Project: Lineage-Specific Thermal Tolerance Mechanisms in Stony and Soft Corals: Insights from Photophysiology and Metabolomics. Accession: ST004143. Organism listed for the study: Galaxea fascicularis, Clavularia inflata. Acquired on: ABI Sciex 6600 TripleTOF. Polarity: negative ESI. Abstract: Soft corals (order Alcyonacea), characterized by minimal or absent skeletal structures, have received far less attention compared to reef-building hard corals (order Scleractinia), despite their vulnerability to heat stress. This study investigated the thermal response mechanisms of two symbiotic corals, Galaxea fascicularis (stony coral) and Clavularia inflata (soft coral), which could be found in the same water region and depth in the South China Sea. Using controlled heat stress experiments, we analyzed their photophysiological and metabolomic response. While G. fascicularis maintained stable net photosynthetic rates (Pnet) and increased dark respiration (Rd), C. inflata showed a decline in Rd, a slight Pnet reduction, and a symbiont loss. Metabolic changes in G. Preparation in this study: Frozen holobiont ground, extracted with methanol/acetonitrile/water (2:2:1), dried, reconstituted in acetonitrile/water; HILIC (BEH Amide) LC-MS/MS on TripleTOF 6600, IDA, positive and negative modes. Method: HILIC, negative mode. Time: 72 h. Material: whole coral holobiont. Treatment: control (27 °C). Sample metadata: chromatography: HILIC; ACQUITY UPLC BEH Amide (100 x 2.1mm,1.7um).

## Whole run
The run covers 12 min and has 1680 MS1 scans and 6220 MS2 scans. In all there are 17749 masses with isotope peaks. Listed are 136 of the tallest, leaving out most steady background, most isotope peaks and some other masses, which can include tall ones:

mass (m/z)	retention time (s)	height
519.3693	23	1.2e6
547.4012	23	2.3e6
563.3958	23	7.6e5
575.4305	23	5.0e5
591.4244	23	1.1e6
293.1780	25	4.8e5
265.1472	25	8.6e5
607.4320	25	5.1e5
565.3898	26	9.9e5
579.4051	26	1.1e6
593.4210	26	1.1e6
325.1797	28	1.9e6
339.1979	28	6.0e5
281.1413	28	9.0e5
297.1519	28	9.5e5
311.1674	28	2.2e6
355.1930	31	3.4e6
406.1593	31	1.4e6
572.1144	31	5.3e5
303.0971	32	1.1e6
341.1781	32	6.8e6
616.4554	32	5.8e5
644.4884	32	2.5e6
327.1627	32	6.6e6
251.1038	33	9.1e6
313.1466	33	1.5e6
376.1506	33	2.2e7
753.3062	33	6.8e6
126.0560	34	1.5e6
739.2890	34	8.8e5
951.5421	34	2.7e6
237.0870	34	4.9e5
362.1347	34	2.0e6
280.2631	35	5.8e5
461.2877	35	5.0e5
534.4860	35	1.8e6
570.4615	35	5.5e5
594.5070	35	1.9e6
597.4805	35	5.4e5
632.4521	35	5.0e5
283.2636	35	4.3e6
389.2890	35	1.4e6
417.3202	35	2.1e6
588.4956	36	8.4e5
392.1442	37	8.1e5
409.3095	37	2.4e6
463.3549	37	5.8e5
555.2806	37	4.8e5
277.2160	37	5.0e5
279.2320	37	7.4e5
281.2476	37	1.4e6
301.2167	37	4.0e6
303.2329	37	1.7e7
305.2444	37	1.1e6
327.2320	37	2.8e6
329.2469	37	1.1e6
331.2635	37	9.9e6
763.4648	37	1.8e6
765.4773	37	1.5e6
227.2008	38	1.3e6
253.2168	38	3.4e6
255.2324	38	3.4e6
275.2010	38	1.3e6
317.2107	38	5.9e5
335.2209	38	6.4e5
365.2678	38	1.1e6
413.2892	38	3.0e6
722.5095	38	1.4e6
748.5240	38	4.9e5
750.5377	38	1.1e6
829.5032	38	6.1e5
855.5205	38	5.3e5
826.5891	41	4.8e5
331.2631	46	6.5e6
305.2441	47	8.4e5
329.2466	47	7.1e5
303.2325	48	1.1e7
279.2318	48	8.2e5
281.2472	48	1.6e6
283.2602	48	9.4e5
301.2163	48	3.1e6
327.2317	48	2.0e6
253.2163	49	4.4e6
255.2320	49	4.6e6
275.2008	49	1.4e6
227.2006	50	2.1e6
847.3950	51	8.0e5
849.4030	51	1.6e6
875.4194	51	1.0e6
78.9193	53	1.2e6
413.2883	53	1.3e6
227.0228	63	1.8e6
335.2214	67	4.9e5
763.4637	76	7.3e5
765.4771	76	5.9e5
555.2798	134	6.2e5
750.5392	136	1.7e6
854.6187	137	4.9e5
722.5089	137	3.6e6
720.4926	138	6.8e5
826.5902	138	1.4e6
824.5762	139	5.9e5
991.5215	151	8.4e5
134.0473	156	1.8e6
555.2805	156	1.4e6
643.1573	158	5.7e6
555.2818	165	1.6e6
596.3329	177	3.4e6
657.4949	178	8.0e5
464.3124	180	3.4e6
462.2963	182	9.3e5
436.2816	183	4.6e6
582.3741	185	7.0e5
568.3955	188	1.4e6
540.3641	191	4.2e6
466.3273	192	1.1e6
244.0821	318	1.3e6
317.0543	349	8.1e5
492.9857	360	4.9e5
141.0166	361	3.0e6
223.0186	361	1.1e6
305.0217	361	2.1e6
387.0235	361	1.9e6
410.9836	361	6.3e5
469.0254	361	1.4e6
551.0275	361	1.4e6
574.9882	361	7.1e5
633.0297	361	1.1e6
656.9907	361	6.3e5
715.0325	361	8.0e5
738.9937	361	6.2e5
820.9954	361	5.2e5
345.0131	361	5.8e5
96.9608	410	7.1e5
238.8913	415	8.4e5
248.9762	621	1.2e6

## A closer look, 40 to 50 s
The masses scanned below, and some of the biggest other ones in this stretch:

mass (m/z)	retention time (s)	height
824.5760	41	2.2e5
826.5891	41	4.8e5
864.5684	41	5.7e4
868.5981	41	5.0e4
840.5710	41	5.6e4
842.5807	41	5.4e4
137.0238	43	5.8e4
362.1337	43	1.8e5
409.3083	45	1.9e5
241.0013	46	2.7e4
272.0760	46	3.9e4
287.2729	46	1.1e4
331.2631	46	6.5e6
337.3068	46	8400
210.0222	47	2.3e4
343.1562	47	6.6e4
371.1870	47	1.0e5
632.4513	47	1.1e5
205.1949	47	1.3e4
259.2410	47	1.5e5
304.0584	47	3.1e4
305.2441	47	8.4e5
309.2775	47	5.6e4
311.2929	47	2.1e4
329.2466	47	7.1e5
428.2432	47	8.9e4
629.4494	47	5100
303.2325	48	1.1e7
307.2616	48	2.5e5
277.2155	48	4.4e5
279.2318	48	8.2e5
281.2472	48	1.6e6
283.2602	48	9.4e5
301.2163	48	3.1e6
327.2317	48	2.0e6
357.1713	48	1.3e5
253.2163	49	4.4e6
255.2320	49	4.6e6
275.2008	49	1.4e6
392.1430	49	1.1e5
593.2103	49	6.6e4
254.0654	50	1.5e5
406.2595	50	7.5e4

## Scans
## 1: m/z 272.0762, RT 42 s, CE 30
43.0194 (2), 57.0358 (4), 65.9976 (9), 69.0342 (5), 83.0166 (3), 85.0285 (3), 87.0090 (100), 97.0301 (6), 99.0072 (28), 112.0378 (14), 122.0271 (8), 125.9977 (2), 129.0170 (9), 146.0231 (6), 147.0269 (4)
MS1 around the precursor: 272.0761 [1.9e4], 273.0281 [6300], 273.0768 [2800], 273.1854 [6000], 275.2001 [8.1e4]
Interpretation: Ion C11H14NO7-, likely [M-H]- of C11H15NO7; structure open. Estimated probability 0.70.
Peaks:
  99.0072 C4H3O3- (C7H11NO4 lost)
  97.0301 C5H5O2- (C6H9NO5 lost)
  87.0090 C3H3O3- (C8H11NO4 lost)
  69.0342 C4H5O-
  65.9976 C3NO-

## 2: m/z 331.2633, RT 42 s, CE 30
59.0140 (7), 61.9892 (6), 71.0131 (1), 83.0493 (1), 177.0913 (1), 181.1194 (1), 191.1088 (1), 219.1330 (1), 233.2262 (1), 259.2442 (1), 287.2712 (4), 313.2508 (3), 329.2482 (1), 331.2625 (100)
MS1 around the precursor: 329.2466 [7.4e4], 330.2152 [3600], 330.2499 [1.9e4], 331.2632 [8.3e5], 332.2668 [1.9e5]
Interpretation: The ion is C22H35O2-. Estimated probability 1.00. Class: Fatty Acyls.
Peaks:
  331.2625 precursor
  313.2508 C22H33O- (H2O lost)
  287.2712 C21H35- (CO2 lost)
  259.2442 C19H31- (C3H4O2 lost)
  233.2262 C17H29- (C5H6O2 lost)
  191.1088 C12H15O2- (C10H20 lost)
  177.0913 C11H13O2- (C11H22 lost)
  83.0493 C5H7O-
  71.0131 C3H3O2-
  59.0140 C2H3O2-

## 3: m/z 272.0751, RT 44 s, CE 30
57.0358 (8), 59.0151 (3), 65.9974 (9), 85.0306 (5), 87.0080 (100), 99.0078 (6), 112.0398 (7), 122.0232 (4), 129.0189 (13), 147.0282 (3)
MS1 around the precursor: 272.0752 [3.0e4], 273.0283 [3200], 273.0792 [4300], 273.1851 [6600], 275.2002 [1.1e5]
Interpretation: Ion C11H14NO7-, likely [M-H]- of C11H15NO7; structure open. Estimated probability 0.71.
Peaks:
  129.0189 C5H5O4- (C6H9NO3 lost)
  112.0398 C5H6NO2- (C6H8O5 lost)
  99.0078 C4H3O3- (C7H11NO4 lost)
  87.0080 C3H3O3- (C8H11NO4 lost)
  85.0306 C4H5O2- (C7H9NO5 lost)
  65.9974 C3NO-
  57.0358 C3H5O-

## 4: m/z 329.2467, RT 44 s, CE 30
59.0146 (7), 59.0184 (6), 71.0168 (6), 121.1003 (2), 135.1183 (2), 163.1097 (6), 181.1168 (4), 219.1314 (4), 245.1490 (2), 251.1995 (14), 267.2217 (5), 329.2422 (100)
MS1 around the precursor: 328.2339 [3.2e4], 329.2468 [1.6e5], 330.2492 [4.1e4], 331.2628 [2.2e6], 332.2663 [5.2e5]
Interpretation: Losses from the precursor: C6H6 to 251.1995. Fragments with one fitting formula: 135.1183 C10H15-, 59.0146 C2H3O2-. No formula scored well. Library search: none.

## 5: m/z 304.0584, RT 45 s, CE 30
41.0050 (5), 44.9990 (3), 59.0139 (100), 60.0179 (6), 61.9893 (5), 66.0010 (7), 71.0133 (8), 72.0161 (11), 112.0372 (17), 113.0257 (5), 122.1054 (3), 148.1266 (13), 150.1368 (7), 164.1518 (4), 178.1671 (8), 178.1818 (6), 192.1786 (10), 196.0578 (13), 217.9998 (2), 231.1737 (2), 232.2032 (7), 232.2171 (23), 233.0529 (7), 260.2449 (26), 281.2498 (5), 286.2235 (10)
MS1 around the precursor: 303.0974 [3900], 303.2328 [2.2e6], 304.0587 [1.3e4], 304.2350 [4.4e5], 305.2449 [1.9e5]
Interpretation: Fragments with one fitting formula: 71.0133 C3H3O2-, 59.0139 C2H3O2-, 41.0050 C2HO-. No formula scored well. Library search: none. The spectrum may be mixed.

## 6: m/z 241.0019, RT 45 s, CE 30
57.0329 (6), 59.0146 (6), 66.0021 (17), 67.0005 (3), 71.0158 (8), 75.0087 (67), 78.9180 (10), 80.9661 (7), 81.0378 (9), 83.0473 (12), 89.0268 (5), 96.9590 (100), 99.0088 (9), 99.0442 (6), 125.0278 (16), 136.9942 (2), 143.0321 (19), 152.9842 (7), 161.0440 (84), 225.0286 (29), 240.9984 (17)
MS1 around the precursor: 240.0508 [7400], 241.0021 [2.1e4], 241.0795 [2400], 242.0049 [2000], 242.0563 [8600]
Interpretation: Tentative composition C6H9O8S-. This ion alone may not settle the call. Estimated probability 0.72.
Peaks:
  161.0440 C6H9O5- (SO3 lost)
  125.0278 C3H9O3S- (C3O5 lost)
  99.0442 C5H7O2- (CH2O6S lost)
  99.0088 C4H3O3- (C2H6O5S lost)
  96.9590 HO4S- (C6H8O4 lost)
  80.9661 HO3S- (C6H8O5 lost)
  75.0087 C2H3O3- (C4H6O5S lost)
  59.0146 C2H3O2- (C4H6O6S lost)
  57.0329 C3H5O- (C3H4O7S lost)

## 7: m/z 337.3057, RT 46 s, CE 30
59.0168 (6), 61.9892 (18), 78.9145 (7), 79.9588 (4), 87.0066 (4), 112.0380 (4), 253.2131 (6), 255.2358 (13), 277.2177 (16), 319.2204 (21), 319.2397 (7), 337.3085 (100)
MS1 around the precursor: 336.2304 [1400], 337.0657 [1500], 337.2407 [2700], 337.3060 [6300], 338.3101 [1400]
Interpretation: Tentative composition C22H41O2-. A better scan would help confirm this.

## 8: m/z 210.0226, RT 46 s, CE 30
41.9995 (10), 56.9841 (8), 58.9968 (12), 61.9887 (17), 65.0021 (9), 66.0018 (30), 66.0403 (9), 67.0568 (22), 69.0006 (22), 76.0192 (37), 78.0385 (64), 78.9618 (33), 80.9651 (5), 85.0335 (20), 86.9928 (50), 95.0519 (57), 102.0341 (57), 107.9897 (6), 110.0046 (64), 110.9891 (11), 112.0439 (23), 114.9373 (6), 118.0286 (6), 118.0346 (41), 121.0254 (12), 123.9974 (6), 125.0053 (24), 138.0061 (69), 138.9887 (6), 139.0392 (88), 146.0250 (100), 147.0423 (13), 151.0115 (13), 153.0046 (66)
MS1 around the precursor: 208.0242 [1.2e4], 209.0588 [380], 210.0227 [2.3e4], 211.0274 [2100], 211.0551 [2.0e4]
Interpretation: Tentative composition C9H8NO3S-.

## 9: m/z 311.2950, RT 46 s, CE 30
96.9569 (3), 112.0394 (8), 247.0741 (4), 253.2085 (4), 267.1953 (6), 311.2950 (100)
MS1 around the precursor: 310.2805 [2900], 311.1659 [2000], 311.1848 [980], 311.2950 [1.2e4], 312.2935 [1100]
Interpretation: Tentative composition C20H39O2-.

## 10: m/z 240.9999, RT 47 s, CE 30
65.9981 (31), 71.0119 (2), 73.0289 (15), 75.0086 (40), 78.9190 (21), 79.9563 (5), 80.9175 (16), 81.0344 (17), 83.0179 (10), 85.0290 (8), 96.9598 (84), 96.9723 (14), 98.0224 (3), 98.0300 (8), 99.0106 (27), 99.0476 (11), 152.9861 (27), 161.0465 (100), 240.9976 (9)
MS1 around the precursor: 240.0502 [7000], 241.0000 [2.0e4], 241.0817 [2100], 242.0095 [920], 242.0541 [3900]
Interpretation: Fragments with one fitting formula: 75.0086 C2H3O3-, 73.0289 C3H5O2-. Tentative formulas, best first: C6H9O8S- 0.14. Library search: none.

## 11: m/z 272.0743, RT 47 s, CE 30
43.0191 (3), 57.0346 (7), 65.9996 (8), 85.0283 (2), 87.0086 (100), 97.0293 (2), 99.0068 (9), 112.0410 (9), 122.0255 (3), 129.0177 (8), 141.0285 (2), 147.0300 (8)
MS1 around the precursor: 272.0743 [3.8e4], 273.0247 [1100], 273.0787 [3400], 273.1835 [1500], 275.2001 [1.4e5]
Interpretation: Ion C11H14NO7-, likely [M-H]- of C11H15NO7; structure open. Estimated probability 0.71.
Peaks:
  147.0300 C5H7O5- (C6H7NO2 lost)
  129.0177 C5H5O4- (C6H9NO3 lost)
  112.0410 C5H6NO2- (C6H8O5 lost)
  99.0068 C4H3O3- (C7H11NO4 lost)
  87.0086 C3H3O3- (C8H11NO4 lost)
  65.9996 C3NO-
  57.0346 C3H5O-

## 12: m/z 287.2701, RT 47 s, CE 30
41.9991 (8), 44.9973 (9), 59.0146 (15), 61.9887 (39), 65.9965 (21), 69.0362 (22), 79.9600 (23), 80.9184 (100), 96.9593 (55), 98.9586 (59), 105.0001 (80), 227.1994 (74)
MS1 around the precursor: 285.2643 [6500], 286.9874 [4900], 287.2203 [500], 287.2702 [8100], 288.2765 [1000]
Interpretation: Elutes with scan 2, which has this ion among its fragments, so it may be a piece broken off in the ion source. From this scan alone: Fragments with one fitting formula: 69.0362 C4H5O-, 59.0146 C2H3O2-. No formula scored well. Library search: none.

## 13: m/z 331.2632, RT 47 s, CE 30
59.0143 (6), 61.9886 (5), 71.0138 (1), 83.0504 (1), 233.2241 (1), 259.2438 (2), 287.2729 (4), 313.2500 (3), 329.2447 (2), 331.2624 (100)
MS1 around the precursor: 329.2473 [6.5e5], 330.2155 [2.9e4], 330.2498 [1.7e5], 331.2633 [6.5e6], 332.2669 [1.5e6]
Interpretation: The ion is C22H35O2-. Estimated probability 1.00. Class: Fatty Acyls.
Peaks:
  331.2624 precursor
  313.2500 C22H33O- (H2O lost)
  287.2729 C21H35- (CO2 lost)
  259.2438 C19H31- (C3H4O2 lost)
  83.0504 C5H7O-
  71.0138 C3H3O2-
  59.0143 C2H3O2-

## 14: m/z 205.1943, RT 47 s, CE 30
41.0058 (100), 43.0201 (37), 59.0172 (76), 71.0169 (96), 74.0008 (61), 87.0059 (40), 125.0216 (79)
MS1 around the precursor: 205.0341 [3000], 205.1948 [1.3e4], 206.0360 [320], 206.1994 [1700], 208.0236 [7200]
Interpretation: Tentative composition C15H25-. This ion alone may not settle the call. Much of the strong signal is not assigned to this ion.

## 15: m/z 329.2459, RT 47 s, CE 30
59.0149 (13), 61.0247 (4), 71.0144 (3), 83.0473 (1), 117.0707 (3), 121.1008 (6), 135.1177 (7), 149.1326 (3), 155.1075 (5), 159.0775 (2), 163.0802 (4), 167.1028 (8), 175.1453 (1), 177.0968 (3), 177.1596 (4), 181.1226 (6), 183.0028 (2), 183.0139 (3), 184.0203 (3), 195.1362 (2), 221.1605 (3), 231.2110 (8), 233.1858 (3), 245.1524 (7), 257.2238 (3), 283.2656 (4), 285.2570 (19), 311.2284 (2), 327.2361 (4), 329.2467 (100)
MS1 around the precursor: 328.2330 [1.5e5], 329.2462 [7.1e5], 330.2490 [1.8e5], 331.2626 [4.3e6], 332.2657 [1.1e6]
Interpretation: Ion C22H33O2-, likely [M-H]- of C22H34O2; structure open. Estimated probability 0.95. Class: Fatty Acyls.
Peaks:
  329.2467 precursor
  285.2570 C21H33- (CO2 lost)
  257.2238 C19H29- (C3H4O2 lost)
  245.1524 C16H21O2- (C6H12 lost)
  231.2110 C17H27- (C5H6O2 lost)
  181.1226 C11H17O2- (C11H16 lost)
  155.1075 C9H15O2- (C13H18 lost)
  149.1326 C11H17- (C11H16O2 lost)
  135.1177 C10H15- (C12H18O2 lost)
  121.1008 C9H13-
  117.0707 C9H9-
  71.0144 C3H3O2-
  59.0149 C2H3O2-

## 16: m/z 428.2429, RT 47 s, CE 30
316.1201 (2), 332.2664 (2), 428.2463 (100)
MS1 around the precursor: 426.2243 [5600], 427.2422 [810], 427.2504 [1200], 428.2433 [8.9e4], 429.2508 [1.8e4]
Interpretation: The ion is C20H39NNaO5S-. Estimated probability 0.96. Class: Fatty Acyls. This ion alone may not settle the call.
Peaks:
  428.2463 precursor
  316.1201 C12H23NNaO5S- (C8H16 lost)

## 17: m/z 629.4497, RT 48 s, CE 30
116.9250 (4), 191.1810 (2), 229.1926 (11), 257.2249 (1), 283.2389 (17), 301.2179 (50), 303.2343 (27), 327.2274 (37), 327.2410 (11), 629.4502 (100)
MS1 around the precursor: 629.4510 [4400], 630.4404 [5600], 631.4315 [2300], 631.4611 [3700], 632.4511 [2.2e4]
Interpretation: Tentative formulas, best first: C37H61N2O6- 0.10. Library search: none.

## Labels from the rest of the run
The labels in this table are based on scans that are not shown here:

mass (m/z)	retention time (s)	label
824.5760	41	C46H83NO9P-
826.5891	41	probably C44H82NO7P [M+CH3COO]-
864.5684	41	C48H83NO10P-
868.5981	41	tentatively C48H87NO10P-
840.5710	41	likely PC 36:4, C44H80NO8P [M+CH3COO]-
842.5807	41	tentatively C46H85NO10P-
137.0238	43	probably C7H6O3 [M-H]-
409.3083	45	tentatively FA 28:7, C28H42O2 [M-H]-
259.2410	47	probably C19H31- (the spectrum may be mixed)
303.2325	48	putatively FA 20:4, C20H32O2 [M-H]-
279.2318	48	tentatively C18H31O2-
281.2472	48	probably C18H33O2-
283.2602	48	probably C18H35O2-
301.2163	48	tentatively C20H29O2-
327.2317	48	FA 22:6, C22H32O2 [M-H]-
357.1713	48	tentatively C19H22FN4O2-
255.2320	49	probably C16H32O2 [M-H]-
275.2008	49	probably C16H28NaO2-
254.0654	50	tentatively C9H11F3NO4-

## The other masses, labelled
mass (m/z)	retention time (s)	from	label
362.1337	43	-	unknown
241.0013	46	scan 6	tentatively C6H9O8S-
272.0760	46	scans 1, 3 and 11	probably C11H15NO7 [M-H]-
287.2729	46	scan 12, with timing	probably an in-source fragment of the molecule that gives 331.2631 (C22H35O2-)
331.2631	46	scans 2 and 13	C22H35O2-
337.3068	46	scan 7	tentatively C22H41O2-
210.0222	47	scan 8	tentatively C9H8NO3S-
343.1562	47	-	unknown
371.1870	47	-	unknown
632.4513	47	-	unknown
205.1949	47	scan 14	tentatively C15H25- (the spectrum may be mixed)
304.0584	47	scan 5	unknown
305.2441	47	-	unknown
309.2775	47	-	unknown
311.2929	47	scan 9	tentatively C20H39O2-
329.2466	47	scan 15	probably C22H34O2 [M-H]-
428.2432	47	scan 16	probably C20H39NNaO5S-
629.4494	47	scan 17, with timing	probably [2M+Na-2H]- of the molecule that gives 303.2325 (putatively FA 20:4)
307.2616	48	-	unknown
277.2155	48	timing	probably [M+Na-2H]- of the molecule that gives 255.2320 (C16H32O2)
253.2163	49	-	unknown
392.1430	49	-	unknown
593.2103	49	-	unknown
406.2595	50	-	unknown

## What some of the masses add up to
- At 48 s, 2 masses probably come from one molecule, putatively FA 20:4 (C20H32O2): 303.2325 [M-H]- and 629.4494 [2M+Na-2H]-.
- At 49 s, 2 masses probably come from one molecule, C16H32O2: 255.2320 [M-H]- and 277.2155 [M+Na-2H]-.